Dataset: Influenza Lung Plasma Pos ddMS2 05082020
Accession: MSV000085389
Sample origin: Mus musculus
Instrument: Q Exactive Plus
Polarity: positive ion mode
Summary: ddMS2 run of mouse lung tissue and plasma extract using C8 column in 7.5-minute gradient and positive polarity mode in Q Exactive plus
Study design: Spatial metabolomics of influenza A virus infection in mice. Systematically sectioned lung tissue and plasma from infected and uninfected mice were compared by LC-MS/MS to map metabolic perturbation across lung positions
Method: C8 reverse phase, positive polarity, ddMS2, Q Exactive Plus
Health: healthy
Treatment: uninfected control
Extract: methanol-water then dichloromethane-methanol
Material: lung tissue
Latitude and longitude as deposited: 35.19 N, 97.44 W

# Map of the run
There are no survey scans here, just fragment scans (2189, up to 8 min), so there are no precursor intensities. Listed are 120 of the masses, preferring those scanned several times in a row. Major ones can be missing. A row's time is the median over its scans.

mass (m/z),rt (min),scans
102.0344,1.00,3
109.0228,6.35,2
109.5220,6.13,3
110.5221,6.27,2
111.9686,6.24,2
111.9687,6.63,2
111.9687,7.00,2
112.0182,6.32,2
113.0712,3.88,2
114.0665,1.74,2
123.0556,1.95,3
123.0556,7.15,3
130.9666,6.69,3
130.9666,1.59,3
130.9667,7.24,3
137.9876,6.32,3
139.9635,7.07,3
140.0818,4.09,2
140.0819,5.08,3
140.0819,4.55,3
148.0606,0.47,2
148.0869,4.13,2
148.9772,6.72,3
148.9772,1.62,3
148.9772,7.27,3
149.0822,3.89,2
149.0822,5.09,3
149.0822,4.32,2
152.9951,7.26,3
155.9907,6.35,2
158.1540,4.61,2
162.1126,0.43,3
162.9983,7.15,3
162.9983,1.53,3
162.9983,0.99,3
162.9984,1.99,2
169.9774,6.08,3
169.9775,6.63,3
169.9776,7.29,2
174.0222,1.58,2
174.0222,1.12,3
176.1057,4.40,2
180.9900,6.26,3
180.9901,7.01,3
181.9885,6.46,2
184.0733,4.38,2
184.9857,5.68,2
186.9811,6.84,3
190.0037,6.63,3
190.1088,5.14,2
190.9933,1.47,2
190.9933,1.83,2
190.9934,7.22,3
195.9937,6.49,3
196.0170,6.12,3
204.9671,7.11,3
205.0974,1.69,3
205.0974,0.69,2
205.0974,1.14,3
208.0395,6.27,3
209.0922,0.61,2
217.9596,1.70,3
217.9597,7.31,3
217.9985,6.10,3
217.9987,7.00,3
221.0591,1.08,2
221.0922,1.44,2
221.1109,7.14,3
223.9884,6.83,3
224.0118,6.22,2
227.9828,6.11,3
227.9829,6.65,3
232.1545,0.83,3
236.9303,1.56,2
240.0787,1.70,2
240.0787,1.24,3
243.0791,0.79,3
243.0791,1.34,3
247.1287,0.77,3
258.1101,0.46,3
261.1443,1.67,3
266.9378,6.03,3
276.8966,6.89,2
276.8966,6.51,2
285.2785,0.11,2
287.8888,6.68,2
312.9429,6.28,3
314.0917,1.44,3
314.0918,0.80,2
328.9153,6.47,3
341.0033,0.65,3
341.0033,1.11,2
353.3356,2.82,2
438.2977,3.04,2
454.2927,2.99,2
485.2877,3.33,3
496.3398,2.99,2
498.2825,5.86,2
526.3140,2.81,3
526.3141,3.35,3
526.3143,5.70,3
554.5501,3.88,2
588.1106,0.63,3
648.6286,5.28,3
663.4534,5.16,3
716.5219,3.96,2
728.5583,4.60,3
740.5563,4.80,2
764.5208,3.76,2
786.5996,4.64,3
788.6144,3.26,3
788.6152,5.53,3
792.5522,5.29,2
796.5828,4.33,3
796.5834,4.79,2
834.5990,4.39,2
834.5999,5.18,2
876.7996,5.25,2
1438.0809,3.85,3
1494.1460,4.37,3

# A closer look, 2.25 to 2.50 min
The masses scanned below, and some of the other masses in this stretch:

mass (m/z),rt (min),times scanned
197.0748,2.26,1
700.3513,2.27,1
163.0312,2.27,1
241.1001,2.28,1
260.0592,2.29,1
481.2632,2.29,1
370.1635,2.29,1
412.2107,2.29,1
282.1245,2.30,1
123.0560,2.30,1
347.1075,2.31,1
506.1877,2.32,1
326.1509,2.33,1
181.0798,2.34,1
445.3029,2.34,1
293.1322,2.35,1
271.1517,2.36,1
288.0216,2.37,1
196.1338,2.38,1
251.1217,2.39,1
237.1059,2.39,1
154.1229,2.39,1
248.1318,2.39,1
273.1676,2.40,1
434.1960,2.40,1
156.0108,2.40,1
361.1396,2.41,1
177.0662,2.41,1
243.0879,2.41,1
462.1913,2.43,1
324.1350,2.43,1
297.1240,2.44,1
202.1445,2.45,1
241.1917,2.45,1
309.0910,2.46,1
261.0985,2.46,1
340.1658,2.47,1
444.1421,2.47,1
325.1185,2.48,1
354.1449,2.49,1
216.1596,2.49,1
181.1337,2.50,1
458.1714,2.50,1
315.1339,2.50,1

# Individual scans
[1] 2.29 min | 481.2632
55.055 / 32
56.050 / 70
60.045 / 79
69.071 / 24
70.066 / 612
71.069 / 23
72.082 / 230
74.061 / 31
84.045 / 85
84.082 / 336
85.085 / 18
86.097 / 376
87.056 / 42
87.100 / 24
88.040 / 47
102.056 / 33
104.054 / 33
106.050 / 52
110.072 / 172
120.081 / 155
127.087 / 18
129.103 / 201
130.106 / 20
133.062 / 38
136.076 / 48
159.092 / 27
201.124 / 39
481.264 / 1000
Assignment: Small ions: 129.103 C6H13N2O+, 120.081 C8H10N+, 110.072 C5H8N3+, 106.050 C3H8NO3+, 102.056 C4H8NO2+, 88.040 C3H6NO2+, 87.056 C3H7N2O+, 86.097 C5H12N+, 84.082 C5H10N+, 84.045 C4H6NO+, 74.061 C3H8NO+, 72.082 C4H10N+, 70.066 C4H8N+, 60.045 C2H6NO+, 56.050 C3H6N+, 55.055 C4H7+. Possible markers: 120.081 (phenylalanine immonium), 110.072 (histidine immonium), 86.097 (leucine or isoleucine immonium).

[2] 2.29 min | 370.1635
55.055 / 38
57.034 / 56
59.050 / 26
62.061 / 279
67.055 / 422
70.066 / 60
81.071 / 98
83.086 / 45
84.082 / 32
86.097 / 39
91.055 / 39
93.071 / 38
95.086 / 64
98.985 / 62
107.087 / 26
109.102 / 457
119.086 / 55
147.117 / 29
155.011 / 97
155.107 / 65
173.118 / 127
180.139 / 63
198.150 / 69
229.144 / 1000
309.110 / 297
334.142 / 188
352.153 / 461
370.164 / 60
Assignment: A weak lead: LPE 9:1;O, C14H28NO8P, [M+H]+. (p = 0.94).
Assigned peaks:
  370.164 = C14H29NO8P+ (precursor)
  352.153 = C14H27NO7P+ loss of H2O
  334.142 = C14H25NO6P+ loss of 2 H2O
  309.110 = C12H22O7P+ loss of C2H7NO
  229.144 = C12H21O4+
  198.150 = C11H20NO2+
  180.139 = C11H18NO+
  173.118 = C9H17O3+
  155.107 = C9H15O2+
  155.011 = C3H8O5P+
  119.086 = C9H11+
  109.102 = C8H13+
  98.985 = H4O4P+
  95.086 = C7H11+
  83.086 = C6H11+
  81.071 = C6H9+
  70.066 = C4H8N+
  67.055 = C5H7+
  62.061 = C2H8NO+
  57.034 = C3H5O+

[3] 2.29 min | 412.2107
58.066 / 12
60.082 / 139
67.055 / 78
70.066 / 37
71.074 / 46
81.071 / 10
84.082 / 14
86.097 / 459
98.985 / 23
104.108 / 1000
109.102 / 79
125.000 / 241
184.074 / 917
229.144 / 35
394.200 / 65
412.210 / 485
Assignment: A weak lead: LPC 9:1;O, C17H34NO8P, [M+H]+. (p = 0.76).
Assigned peaks:
  412.210 = C17H35NO8P+ (precursor)
  394.200 = C17H33NO7P+ loss of H2O
  184.074 = C5H15NO4P+
  125.000 = C2H6O4P+
  109.102 = C8H13+
  104.108 = C5H14NO+
  86.097 = C5H12N+
  67.055 = C5H7+
  60.082 = C3H10N+

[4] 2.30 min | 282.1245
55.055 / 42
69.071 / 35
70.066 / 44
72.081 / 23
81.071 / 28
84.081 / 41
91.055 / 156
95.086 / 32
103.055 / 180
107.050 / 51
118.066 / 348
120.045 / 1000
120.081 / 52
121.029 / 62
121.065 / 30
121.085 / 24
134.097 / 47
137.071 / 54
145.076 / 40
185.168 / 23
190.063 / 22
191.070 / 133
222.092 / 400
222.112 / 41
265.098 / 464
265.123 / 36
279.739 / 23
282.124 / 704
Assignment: Tentative composition C16H16N3O2+. (p = 0.59).
Assigned peaks:
  282.124 = C16H16N3O2+ (precursor)
  265.098 = C16H13N2O2+ loss of NH3
  222.092 = C15H12NO+ loss of CH4N2O
  191.070 = C9H9N3O2+•
  137.071 = C7H9N2O+
  134.097 = C9H12N+
  121.029 = C7H5O2+
  120.081 = C8H10N+
  120.045 = C7H6NO+
  118.066 = C8H8N+
  107.050 = C7H7O+
  103.055 = C8H7+
  91.055 = C7H7+
  84.081 = C5H10N+
  70.066 = C4H8N+
  55.055 = C4H7+

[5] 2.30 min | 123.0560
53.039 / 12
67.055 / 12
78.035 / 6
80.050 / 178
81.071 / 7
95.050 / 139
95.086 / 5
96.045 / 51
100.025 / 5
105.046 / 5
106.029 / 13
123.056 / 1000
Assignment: Tentatively Nicotinamide, NC(=O)c1cccnc1 or a related isomer (C6H6N2O, [M+H]+). (p = 0.67).
Assigned peaks:
  123.056 = C6H7N2O+ (precursor)
  106.029 = C6H4NO+ loss of NH3
  96.045 = C5H6NO+ loss of HCN
  80.050 = C5H6N+ loss of HNCO
  67.055 = C5H7+ loss of CN2O
  53.039 = C4H5+ loss of C2H2N2O
Structure candidates for C6H6N2O [M+H]+, most likely first:
  Nicotinamide, NC(=O)c1cccnc1 0.48
  something else 0.52

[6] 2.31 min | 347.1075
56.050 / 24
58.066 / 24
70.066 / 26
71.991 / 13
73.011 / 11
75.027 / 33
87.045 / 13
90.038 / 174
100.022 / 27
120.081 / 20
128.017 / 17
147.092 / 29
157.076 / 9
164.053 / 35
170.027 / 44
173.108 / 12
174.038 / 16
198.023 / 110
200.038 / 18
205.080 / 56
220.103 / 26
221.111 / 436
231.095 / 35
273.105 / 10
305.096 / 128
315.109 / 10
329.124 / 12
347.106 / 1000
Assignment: Small ions: 147.092 C9H11N2+, 70.066 C4H8N+, 58.066 C3H8N+, 56.050 C3H6N+.

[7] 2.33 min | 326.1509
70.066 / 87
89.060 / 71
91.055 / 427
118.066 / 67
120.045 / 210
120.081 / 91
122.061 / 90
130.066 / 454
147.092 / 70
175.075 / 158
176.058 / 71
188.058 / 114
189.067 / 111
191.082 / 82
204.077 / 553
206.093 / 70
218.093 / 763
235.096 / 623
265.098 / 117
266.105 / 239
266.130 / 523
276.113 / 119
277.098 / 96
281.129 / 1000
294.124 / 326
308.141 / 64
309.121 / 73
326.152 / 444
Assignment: Tentative composition C18H20N3O3+. A better scan would help confirm this. (p = 0.71).
Assigned peaks:
  326.152 = C18H20N3O3+ (precursor)
  308.141 = C18H18N3O2+ loss of H2O
  266.130 = C16H16N3O+ loss of C2H4O2
  265.098 = C16H13N2O2+ loss of C2H7NO
  235.096 = C11H13N3O3+•
  218.093 = C11H12N3O2+
  206.093 = C10H12N3O2+
  204.077 = C10H10N3O2+
  191.082 = C10H11N2O2+
  189.067 = C10H9N2O2+
  188.058 = C10H8N2O2+•
  175.075 = C9H9N3O+•
  147.092 = C9H11N2+
  130.066 = C9H8N+
  122.061 = C7H8NO+
  120.081 = C8H10N+
  120.045 = C7H6NO+
  118.066 = C8H8N+
  91.055 = C7H7+
  70.066 = C4H8N+

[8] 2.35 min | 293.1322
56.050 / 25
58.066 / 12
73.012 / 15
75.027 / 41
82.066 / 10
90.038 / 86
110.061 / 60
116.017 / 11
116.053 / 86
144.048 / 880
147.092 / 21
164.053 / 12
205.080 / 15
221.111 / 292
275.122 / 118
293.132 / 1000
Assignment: Tentative composition C15H21N2O2S+. (p = 0.64).
Assigned peaks:
  293.132 = C15H21N2O2S+ (precursor)
  221.111 = C12H17N2S+ loss of C3H4O2
  144.048 = C6H10NOS+
  116.053 = C5H10NS+
  110.061 = C6H8NO+
  90.038 = C3H8NS+
  75.027 = C3H7S+

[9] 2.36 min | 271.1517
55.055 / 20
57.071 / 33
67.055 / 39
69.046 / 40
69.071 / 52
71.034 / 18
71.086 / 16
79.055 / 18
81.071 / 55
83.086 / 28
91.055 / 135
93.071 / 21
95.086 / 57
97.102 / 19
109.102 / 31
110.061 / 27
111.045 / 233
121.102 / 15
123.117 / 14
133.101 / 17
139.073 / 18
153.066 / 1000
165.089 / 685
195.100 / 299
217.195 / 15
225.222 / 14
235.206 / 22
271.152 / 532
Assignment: Small ions: 95.086 C7H11+, 91.055 C7H7+, 81.071 C6H9+, 69.071 C5H9+.

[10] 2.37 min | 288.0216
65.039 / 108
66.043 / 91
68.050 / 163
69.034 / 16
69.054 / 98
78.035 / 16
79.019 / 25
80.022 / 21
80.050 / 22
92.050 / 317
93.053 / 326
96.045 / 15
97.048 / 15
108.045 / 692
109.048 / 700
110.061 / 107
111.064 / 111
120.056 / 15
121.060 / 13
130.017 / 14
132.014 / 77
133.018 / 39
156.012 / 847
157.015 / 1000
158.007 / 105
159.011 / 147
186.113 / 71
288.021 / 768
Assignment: Ion formula C10H11ClN3O3S+; adduct and structure open. (p = 0.92).
Assigned peaks:
  288.021 = C10H11ClN3O3S+ (precursor)
  159.011 = C4H5N3O2S+•
  156.012 = C6H6NO2S+
  110.061 = C6H8NO+
  108.045 = C6H6NO+
  92.050 = C6H6N+
  68.050 = C4H6N+
  65.039 = C5H5+

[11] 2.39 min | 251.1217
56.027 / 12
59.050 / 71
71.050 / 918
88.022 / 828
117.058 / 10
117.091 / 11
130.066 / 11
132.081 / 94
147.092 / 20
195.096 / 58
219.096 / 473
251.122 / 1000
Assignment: Neutral losses: CH4O to 219.096. Candidate ion formulas, none certain: C13H19N2OS+, score 0.75. Top candidate: [M+H]+ of C13H18N2OS. Under C13H19N2OS+: peaks explained: 219.096 C12H15N2S+, 195.096 C10H15N2S+, 132.081 C9H10N+, 88.022 C3H6NS+, 71.050 C4H7O+, 59.050 C3H7O+.

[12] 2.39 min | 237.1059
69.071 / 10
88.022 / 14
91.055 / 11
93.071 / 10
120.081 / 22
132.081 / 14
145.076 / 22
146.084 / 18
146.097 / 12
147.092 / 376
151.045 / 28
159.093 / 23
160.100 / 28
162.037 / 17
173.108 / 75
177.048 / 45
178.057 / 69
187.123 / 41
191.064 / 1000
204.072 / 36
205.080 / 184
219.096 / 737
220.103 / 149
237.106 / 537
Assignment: Tentative composition C12H17N2OS+. Another ion of the same compound would help confirm this. (p = 0.76).
Assigned peaks:
  237.106 = C12H17N2OS+ (precursor)
  220.103 = C12H16N2S+•
  219.096 = C12H15N2S+ loss of H2O
  205.080 = C11H13N2S+ loss of CH4O
  191.064 = C10H11N2S+ loss of C2H6O
  187.123 = C12H15N2+ loss of H2OS
  177.048 = C9H9N2S+ loss of C3H8O
  173.108 = C11H13N2+ loss of CH4OS
  147.092 = C9H11N2+ loss of C3H6OS

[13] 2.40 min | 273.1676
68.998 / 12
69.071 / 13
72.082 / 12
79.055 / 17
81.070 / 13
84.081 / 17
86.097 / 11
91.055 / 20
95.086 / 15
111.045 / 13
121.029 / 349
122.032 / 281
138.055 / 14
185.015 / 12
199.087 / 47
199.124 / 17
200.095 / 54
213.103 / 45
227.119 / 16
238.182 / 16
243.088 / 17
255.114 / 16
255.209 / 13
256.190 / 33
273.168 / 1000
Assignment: Tentative composition C12H26NaO5+. Another ion of the same compound would help confirm this.

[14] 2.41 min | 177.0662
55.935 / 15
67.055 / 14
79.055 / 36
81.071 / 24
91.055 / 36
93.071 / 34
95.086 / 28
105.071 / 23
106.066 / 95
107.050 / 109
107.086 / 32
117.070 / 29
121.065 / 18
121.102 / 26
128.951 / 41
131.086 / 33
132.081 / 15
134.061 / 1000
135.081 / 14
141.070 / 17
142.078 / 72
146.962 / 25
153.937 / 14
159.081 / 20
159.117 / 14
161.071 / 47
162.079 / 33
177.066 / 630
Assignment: [M+H]+ of C9H8N2O2; best candidate, uncertain: Pemoline, NC1=NC(=O)C(c2ccccc2)O1. (p = 0.53).
Assigned peaks:
  177.066 = C9H9N2O2+ (precursor)
  134.061 = C8H8NO+ loss of HNCO
  107.050 = C7H7O+ loss of C2H2N2O
  106.066 = C7H8N+ loss of C2HNO2
Structure candidates for C9H8N2O2 [M+H]+, most likely first:
  Pemoline, NC1=NC(=O)C(c2ccccc2)O1 0.53
  something else 0.47

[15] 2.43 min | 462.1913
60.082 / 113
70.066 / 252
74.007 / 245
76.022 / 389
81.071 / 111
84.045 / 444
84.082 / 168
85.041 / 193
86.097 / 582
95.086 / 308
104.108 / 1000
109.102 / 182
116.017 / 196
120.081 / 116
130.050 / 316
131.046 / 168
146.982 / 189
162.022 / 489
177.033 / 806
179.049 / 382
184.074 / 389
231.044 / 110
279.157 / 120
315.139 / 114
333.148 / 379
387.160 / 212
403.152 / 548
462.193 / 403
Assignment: Small ions: 130.050 C5H8NO3+, 120.081 C8H10N+, 109.102 C8H13+, 104.108 C5H14NO+, 95.086 C7H11+, 86.097 C5H12N+, 85.041 C3H5N2O+, 84.082 C5H10N+, 84.045 C4H6NO+, 81.071 C6H9+, 70.066 C4H8N+, 60.082 C3H10N+. Possible markers: 104.108 (choline), 84.082 (lysine or pipecolate immonium), 84.045 (glutamate or glutamine fragment). Candidate ion formulas, none certain: C19H32N3O8S+, score 0.11.

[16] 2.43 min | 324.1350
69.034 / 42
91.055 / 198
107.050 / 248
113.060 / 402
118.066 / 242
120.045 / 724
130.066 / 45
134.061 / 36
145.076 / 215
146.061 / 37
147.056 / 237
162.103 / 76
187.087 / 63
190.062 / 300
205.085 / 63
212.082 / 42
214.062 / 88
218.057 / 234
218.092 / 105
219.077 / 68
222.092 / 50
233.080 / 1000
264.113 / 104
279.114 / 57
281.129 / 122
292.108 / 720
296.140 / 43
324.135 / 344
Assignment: Ion formula C18H18N3O3+; adduct and structure open. A better scan would help confirm this. (p = 0.91).
Assigned peaks:
  324.135 = C18H18N3O3+ (precursor)
  281.129 = C17H17N2O2+ loss of HNCO
  279.114 = C17H15N2O2+ loss of CH3NO
  233.080 = C11H11N3O3+•
  222.092 = C15H12NO+
  219.077 = C11H11N2O3+
  218.057 = C10H8N3O3+
  214.062 = C11H8N3O2+
  212.082 = C12H10N3O+
  190.062 = C9H8N3O2+
  187.087 = C11H11N2O+
  162.103 = C9H12N3+
  147.056 = C8H7N2O+
  145.076 = C9H9N2+
  130.066 = C9H8N+
  120.045 = C7H6NO+
  118.066 = C8H8N+
  113.060 = C6H9O2+
  107.050 = C7H7O+
  91.055 = C7H7+
  69.034 = C4H5O+

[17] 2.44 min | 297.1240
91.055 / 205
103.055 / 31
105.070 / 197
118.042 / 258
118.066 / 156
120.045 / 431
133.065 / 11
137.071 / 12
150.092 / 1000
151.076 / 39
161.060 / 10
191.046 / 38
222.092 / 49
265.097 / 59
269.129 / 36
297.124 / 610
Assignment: Likely formula C17H16N2O3 ([M+H]+, ion C17H17N2O3+). (p = 0.85).
Assigned peaks:
  297.124 = C17H17N2O3+ (precursor)
  222.092 = C15H12NO+ loss of C2H5NO2
  150.092 = C9H12NO+
  120.045 = C7H6NO+
  118.066 = C8H8N+
  118.042 = C8H6O+•
  105.070 = C8H9+
  91.055 = C7H7+

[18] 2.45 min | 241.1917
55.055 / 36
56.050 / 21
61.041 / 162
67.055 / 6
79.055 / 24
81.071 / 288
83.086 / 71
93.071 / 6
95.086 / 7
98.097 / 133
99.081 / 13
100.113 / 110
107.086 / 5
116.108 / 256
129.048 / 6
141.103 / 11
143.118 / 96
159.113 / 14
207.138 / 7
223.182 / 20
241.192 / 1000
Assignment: [M+H]+ of C13H24N2O2; best candidate, uncertain: 1-cyclohexyl-3-(4-hydroxycyclohexyl)urea, O=C(NC1CCCCC1)NC1CCC(O)CC1. (p = 0.64). Likely class: Organooxygen compounds.
Assigned peaks:
  241.192 = C13H25N2O2+ (precursor)
  223.182 = C13H23N2O+ loss of H2O
  159.113 = C7H15N2O2+ loss of C6H10
  143.118 = C7H15N2O+ loss of C6H10O
  116.108 = C6H14NO+
  100.113 = C6H14N+
  99.081 = C6H11O+
  98.097 = C6H12N+
  83.086 = C6H11+
  81.071 = C6H9+
  79.055 = C6H7+
  56.050 = C3H6N+
  55.055 = C4H7+
Structure candidates for C13H24N2O2 [M+H]+, most likely first:
  1-cyclohexyl-3-(4-hydroxycyclohexyl)urea, O=C(NC1CCCCC1)NC1CCC(O)CC1 0.64
  something else 0.36

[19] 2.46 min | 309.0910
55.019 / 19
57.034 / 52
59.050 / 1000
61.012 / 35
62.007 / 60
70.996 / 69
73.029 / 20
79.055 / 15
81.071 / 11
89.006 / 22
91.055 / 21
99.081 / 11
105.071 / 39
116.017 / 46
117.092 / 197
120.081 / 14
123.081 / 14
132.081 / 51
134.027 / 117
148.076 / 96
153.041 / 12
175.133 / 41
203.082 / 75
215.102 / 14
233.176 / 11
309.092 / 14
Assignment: Small ions: 132.081 C9H10N+, 117.092 C6H13O2+, 59.050 C3H7O+, 57.034 C3H5O+. Candidate ion formulas, none certain: C14H17N2O4S+, score 0.24.

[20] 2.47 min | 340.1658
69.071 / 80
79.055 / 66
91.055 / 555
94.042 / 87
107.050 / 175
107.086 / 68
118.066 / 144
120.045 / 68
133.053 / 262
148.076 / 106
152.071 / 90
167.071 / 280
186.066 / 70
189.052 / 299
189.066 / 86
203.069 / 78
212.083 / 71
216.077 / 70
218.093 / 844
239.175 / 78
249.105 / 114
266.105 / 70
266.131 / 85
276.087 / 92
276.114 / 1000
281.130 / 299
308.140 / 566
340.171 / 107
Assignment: Tentative composition C19H22N3O3+. (p = 0.69).
Assigned peaks:
  340.171 = C19H22N3O3+ (precursor)
  281.130 = C17H17N2O2+ loss of C2H5NO
  276.114 = C17H14N3O+
  266.131 = C16H16N3O+ loss of C3H6O2
  212.083 = C12H10N3O+
  189.066 = C10H9N2O2+
  167.071 = C9H11O3+
  152.071 = C8H10NO2+
  148.076 = C9H10NO+
  133.053 = C8H7NO+•
  120.045 = C7H6NO+
  118.066 = C8H8N+
  107.086 = C8H11+
  107.050 = C7H7O+
  91.055 = C7H7+
  79.055 = C6H7+
  69.071 = C5H9+

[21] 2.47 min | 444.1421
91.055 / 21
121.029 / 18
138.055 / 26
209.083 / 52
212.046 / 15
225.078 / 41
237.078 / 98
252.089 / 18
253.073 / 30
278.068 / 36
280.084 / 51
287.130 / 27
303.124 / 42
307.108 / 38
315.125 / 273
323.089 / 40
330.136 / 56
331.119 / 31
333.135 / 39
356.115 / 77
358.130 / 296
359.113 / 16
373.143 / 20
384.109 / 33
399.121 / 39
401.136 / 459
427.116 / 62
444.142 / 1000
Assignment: Likely metal adduct ion. (p = 0.58)

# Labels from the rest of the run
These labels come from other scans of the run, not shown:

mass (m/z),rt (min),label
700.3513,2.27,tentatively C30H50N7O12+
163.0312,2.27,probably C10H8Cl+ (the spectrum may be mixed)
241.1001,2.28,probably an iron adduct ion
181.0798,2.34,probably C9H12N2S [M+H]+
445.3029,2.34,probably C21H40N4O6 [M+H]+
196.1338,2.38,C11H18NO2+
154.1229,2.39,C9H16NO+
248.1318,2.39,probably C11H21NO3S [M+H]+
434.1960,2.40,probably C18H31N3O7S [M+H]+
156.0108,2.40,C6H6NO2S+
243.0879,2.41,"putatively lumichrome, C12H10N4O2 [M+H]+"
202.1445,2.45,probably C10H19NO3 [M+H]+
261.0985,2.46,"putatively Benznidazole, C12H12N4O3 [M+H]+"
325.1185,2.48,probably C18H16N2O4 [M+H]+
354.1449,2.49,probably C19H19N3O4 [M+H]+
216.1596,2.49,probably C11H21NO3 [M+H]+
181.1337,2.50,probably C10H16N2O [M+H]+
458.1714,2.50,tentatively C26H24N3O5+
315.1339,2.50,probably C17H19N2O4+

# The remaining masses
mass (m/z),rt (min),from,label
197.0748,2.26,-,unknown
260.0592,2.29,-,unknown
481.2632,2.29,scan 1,unknown
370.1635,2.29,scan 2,"tentatively LPE 9:1;O, C14H28NO8P [M+H]+"
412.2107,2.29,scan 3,"tentatively LPC 9:1;O, C17H34NO8P [M+H]+"
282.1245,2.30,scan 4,tentatively C16H16N3O2+
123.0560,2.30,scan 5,"tentatively Nicotinamide or an isomer, C6H6N2O [M+H]+"
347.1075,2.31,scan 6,unknown
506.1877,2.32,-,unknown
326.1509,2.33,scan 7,tentatively C18H20N3O3+
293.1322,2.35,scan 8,tentatively C15H21N2O2S+
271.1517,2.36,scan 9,unknown
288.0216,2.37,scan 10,C10H11ClN3O3S+
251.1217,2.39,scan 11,unknown
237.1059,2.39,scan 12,tentatively C12H17N2OS+
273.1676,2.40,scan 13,tentatively C12H26NaO5+
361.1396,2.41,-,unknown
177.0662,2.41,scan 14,"tentatively Pemoline, C9H8N2O2 [M+H]+"
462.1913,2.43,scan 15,unknown
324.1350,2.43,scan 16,probably C18H18N3O3+
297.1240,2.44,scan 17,probably C17H16N2O3 [M+H]+
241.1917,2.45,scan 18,"tentatively 1-cyclohexyl-3-(4-hydroxycyclohexyl)urea, C13H24N2O2 [M+H]+"
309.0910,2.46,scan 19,unknown
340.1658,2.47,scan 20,tentatively C19H22N3O3+
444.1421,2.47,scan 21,probably a metal adduct ion